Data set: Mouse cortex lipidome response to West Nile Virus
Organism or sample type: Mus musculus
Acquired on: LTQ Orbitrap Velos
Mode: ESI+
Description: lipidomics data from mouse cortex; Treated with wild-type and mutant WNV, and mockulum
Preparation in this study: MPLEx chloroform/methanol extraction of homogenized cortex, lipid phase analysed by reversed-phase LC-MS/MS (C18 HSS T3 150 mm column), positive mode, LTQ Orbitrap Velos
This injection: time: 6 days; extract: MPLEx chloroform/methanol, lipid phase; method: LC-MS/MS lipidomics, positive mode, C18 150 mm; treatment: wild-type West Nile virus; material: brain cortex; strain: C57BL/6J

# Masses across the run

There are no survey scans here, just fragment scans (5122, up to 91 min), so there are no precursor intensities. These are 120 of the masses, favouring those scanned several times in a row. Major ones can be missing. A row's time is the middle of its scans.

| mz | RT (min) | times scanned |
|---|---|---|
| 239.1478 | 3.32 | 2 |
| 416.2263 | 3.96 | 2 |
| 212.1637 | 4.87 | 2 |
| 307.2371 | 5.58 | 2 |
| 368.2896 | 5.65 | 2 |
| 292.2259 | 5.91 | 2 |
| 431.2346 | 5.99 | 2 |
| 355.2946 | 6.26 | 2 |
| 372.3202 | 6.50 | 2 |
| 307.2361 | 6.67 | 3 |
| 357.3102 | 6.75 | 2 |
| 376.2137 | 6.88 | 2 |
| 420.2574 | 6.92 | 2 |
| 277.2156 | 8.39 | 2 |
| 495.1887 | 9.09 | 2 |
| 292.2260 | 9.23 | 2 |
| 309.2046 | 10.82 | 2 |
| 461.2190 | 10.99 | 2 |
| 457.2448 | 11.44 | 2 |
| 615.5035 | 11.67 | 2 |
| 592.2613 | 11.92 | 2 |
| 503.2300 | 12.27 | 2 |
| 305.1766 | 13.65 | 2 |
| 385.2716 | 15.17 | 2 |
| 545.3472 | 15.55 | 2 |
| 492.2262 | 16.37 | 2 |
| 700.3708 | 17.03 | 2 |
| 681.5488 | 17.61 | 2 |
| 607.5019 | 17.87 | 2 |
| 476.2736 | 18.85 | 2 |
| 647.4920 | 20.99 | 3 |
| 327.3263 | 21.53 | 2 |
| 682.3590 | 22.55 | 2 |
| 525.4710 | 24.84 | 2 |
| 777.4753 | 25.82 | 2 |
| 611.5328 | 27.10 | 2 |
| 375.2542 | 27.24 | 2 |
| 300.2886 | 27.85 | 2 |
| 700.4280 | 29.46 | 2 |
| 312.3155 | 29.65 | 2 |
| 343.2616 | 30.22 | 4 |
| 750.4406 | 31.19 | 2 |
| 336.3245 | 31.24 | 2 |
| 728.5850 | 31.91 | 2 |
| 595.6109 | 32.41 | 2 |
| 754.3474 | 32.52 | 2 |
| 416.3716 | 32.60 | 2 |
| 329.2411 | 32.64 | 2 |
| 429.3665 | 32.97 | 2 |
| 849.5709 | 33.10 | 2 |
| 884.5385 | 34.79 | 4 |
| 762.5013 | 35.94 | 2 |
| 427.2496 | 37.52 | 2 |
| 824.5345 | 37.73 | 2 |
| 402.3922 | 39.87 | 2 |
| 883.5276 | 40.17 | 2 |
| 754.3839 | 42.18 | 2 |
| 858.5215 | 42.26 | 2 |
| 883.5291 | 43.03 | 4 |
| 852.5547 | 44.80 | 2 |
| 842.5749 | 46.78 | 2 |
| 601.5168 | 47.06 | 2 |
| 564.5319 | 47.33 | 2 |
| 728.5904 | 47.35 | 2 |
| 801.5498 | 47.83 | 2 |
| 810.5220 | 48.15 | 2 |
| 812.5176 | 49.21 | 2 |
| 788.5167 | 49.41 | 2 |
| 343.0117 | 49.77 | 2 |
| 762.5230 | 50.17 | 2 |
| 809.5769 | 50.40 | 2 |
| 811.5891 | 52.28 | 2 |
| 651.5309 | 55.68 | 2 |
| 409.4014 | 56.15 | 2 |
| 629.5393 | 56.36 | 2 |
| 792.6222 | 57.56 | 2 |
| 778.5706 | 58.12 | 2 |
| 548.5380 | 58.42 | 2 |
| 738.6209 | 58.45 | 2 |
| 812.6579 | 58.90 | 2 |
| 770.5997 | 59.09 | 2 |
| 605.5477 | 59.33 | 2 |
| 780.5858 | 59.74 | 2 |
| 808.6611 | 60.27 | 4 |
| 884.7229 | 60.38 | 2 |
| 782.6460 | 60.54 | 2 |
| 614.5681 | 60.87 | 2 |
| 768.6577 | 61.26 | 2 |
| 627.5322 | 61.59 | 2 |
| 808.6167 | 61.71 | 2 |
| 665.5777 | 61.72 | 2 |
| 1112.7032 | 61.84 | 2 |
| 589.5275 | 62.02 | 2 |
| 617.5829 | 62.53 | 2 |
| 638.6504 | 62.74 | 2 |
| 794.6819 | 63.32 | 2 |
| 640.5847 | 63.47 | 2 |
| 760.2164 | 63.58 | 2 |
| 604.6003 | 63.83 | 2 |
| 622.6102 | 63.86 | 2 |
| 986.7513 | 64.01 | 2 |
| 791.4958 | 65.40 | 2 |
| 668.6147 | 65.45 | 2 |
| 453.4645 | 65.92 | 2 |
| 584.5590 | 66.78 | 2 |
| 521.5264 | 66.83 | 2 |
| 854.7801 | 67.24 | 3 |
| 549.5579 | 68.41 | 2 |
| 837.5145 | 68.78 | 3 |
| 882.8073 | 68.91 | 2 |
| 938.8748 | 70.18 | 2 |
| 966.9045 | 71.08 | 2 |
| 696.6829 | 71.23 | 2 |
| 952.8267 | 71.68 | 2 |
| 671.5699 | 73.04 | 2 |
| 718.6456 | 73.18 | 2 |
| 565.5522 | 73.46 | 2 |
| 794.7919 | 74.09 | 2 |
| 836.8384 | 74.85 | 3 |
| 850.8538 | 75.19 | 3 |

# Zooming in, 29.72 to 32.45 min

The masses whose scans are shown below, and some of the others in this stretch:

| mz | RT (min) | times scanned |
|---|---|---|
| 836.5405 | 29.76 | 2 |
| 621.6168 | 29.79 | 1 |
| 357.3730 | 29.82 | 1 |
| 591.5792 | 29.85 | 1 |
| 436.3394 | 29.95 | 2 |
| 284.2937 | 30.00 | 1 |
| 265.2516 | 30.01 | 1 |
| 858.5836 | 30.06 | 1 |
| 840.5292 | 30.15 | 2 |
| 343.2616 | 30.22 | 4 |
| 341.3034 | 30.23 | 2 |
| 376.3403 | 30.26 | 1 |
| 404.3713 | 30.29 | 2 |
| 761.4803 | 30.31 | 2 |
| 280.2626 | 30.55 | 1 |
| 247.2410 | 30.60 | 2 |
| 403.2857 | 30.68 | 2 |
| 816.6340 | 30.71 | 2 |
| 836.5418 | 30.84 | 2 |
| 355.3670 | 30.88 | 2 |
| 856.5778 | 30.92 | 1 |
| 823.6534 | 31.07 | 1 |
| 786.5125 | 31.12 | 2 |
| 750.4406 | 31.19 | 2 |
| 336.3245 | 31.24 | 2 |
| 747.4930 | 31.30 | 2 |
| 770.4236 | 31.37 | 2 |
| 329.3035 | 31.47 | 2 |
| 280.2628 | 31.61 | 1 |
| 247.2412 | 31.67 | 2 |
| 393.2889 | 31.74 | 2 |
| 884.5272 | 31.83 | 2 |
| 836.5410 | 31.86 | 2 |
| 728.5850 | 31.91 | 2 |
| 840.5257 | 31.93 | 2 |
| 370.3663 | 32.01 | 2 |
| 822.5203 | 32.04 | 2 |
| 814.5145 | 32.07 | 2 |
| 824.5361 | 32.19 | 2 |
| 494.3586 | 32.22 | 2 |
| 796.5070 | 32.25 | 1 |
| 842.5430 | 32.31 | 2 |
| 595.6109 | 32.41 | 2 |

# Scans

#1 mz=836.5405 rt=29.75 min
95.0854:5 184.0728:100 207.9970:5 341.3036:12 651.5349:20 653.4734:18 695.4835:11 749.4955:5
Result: Lipid PS 40:6 (C46H78NO10P, [M+H]+); chains and positions are not fixed.
Peak formulas, by exact mass:
  95.0854: C7H11+
  184.0728: C5H15NO4P+
  341.3036: C21H41O3+
  651.5349: C43H71O4+

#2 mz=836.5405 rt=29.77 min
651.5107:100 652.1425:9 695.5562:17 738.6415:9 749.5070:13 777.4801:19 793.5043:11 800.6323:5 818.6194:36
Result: The ion is C46H79NO10P+. Likely class: Glycerophospholipids. A better scan would help confirm this.
Peak formulas, by exact mass:
  651.5107: C39H72O5P+
  695.5562: C45H75O5+
  749.5070: C43H74O8P+

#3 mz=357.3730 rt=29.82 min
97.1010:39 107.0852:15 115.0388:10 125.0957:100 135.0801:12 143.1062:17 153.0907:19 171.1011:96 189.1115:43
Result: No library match. No confident formula. By mass alone: 143.1062 C8H15O2+, 135.0801 C9H11O+, 125.0957 C8H13O+, 115.0388 C5H7O3+, 107.0852 C8H11+, 97.1010 C7H13+.

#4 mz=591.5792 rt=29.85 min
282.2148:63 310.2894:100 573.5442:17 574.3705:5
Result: Tentative composition C38H75N2O2+. A better scan would help confirm this.

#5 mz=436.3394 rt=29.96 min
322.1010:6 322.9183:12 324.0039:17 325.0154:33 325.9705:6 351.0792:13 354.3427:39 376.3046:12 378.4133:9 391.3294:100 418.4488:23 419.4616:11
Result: Tentative composition C26H46NO4+. A better scan would help confirm this. Some main peaks are unassigned, so the spectrum may be mixed.

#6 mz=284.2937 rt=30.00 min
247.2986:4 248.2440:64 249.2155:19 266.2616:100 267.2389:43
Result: Tentative composition C18H38NO+. A better scan would help confirm this.

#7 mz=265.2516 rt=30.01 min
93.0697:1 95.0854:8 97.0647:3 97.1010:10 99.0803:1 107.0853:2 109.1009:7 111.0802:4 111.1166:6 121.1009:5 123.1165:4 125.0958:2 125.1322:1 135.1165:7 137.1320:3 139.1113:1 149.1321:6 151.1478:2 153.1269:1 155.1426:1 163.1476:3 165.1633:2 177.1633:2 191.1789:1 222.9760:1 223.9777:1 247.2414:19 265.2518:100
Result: The ion is C18H33O+. Likely class: Fatty Acyls.
Peak formulas, by exact mass:
  93.0697: C7H9+
  95.0854: C7H11+
  97.0647: C6H9O+
  97.1010: C7H13+
  99.0803: C6H11O+
  107.0853: C8H11+
  109.1009: C8H13+
  111.0802: C7H11O+
  111.1166: C8H15+
  121.1009: C9H13+
  123.1165: C9H15+
  125.0958: C8H13O+
  125.1322: C9H17+
  135.1165: C10H15+
  137.1320: C10H17+
  139.1113: C9H15O+
  149.1321: C11H17+
  151.1478: C11H19+
  153.1269: C10H17O+
  155.1426: C10H19O+
  163.1476: C12H19+
  165.1633: C12H21+
  177.1633: C13H21+
  191.1789: C14H23+
  247.2414: C18H31+
  265.2518: C18H33O+ precursor

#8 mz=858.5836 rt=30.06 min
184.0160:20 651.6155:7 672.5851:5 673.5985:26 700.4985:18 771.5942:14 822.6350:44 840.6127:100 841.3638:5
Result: Tentative composition C46H85NO11P+. A better scan would help confirm this.

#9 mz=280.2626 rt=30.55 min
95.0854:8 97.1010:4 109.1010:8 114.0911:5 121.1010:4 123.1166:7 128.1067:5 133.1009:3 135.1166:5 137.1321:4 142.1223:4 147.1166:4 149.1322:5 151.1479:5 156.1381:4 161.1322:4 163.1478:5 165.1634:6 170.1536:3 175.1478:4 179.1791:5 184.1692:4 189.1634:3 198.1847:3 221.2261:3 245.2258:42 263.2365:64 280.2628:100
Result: The ion is C18H34NO+. Likely class: Fatty Acyls.
Peak formulas, by exact mass:
  95.0854: C7H11+
  97.1010: C7H13+
  109.1010: C8H13+
  114.0911: C6H12NO+
  121.1010: C9H13+
  123.1166: C9H15+
  128.1067: C7H14NO+
  133.1009: C10H13+
  135.1166: C10H15+
  137.1321: C10H17+
  142.1223: C8H16NO+
  147.1166: C11H15+
  149.1322: C11H17+
  151.1479: C11H19+
  156.1381: C9H18NO+
  163.1478: C12H19+
  165.1634: C12H21+
  170.1536: C10H20NO+
  179.1791: C13H23+
  184.1692: C11H22NO+
  198.1847: C12H24NO+
  221.2261: C16H29+
  245.2258: C18H29+
  263.2365: C18H31O+
  280.2628: C18H34NO+ precursor

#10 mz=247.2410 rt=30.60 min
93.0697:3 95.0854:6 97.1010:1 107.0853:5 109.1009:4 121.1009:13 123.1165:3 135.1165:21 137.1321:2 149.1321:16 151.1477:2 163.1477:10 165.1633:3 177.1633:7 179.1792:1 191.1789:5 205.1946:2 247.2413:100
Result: The ion is C18H31+.
Peak formulas, by exact mass:
  93.0697: C7H9+
  95.0854: C7H11+
  97.1010: C7H13+
  107.0853: C8H11+
  109.1009: C8H13+
  121.1009: C9H13+
  123.1165: C9H15+
  135.1165: C10H15+
  137.1321: C10H17+
  149.1321: C11H17+
  151.1477: C11H19+
  163.1477: C12H19+
  165.1633: C12H21+
  177.1633: C13H21+
  179.1792: C13H23+
  191.1789: C14H23+
  205.1946: C15H25+
  247.2413: C18H31+ precursor

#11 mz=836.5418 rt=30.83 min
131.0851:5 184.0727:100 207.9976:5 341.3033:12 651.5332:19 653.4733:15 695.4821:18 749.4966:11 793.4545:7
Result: Lipid PS 40:6 (C46H78NO10P, [M+H]+); chains and positions are not fixed.
Peak formulas, by exact mass:
  131.0851: C10H11+
  184.0727: C5H15NO4P+
  341.3033: C21H41O3+
  695.4821: C36H72O10P+

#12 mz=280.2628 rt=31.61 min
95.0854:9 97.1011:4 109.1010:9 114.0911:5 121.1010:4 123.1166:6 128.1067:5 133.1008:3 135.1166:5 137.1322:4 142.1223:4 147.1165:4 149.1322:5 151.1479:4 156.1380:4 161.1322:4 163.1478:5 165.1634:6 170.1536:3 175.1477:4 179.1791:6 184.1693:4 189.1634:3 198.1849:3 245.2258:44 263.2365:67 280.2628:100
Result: The ion is C18H34NO+. Likely class: Fatty Acyls.
Peak formulas, by exact mass:
  95.0854: C7H11+
  97.1011: C7H13+
  109.1010: C8H13+
  114.0911: C6H12NO+
  121.1010: C9H13+
  123.1166: C9H15+
  128.1067: C7H14NO+
  133.1008: C10H13+
  135.1166: C10H15+
  137.1322: C10H17+
  142.1223: C8H16NO+
  147.1165: C11H15+
  149.1322: C11H17+
  151.1479: C11H19+
  156.1380: C9H18NO+
  163.1478: C12H19+
  165.1634: C12H21+
  170.1536: C10H20NO+
  179.1791: C13H23+
  184.1693: C11H22NO+
  198.1849: C12H24NO+
  245.2258: C18H29+
  263.2365: C18H31O+
  280.2628: C18H34NO+ precursor

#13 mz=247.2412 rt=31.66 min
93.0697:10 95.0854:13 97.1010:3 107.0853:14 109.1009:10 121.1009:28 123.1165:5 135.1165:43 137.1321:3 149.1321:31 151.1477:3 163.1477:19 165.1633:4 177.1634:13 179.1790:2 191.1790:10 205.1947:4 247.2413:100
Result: The ion is C18H31+.
Peak formulas, by exact mass:
  93.0697: C7H9+
  95.0854: C7H11+
  97.1010: C7H13+
  107.0853: C8H11+
  109.1009: C8H13+
  121.1009: C9H13+
  123.1165: C9H15+
  135.1165: C10H15+
  137.1321: C10H17+
  149.1321: C11H17+
  151.1477: C11H19+
  163.1477: C12H19+
  165.1633: C12H21+
  177.1634: C13H21+
  179.1790: C13H23+
  191.1790: C14H23+
  205.1947: C15H25+
  247.2413: C18H31+ precursor

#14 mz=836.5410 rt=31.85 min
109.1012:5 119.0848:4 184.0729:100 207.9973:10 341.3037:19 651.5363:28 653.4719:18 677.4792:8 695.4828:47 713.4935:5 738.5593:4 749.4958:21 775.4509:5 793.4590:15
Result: Lipid PS 40:6 (C46H78NO10P, [M+H]+); chains and positions are not fixed.
Peak formulas, by exact mass:
  109.1012: C8H13+
  119.0848: C9H11+
  184.0729: C5H15NO4P+
  341.3037: C21H41O3+
  653.4719: C34H70O9P+
  677.4792: C43H65O6+
  695.4828: C36H72O10P+

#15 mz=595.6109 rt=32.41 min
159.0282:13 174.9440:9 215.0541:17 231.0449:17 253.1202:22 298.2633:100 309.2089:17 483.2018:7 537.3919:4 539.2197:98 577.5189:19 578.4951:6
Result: Tentative composition C38H79N2O2+.

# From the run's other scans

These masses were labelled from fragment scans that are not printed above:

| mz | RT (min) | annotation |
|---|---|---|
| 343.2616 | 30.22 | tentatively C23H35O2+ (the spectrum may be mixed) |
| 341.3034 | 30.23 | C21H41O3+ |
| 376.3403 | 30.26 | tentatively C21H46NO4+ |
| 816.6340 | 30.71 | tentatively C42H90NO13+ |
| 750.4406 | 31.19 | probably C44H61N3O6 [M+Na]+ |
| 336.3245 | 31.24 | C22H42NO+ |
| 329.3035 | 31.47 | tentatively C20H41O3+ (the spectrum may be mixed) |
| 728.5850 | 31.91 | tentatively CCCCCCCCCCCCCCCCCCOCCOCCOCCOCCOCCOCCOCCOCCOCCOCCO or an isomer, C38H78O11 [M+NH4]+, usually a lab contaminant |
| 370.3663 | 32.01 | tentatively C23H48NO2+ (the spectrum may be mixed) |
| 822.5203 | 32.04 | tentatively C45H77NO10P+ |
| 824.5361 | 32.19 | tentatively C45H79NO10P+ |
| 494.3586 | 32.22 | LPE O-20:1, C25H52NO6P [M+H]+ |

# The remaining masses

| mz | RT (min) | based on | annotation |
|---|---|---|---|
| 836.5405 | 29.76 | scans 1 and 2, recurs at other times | PS 40:6, C46H78NO10P [M+H]+ (perhaps background, or a peak's tail) |
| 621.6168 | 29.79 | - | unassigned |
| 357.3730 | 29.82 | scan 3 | unassigned |
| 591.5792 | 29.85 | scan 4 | tentatively C38H75N2O2+ |
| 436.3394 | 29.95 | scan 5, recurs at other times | tentatively C26H46NO4+ (the spectrum may be mixed) (perhaps background, or a peak's tail) |
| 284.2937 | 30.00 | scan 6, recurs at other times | tentatively C18H38NO+ (perhaps background, or a peak's tail) |
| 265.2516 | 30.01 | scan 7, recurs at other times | C18H33O+ (perhaps background, or a peak's tail) |
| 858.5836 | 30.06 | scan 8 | tentatively C46H85NO11P+ |
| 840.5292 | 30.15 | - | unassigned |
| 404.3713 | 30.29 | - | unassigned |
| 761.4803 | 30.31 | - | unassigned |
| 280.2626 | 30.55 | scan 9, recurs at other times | C18H34NO+ (perhaps background, or a peak's tail) |
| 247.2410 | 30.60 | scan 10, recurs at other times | C18H31+ (perhaps background, or a peak's tail) |
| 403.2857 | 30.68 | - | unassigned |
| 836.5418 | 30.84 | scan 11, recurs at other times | PS 40:6, C46H78NO10P [M+H]+ (perhaps background, or a peak's tail) |
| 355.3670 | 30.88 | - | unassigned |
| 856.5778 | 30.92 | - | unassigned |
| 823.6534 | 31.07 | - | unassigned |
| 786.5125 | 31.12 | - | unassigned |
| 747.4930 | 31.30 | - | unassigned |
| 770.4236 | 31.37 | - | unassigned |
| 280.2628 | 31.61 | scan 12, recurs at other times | C18H34NO+ (perhaps background, or a peak's tail) |
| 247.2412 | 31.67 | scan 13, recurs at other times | C18H31+ (perhaps background, or a peak's tail) |
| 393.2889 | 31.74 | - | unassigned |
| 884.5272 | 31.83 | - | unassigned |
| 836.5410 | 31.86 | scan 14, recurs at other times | PS 40:6, C46H78NO10P [M+H]+ (perhaps background, or a peak's tail) |
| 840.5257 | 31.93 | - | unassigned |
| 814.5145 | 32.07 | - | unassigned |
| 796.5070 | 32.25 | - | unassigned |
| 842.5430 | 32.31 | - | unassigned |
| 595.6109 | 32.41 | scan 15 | tentatively C38H79N2O2+ |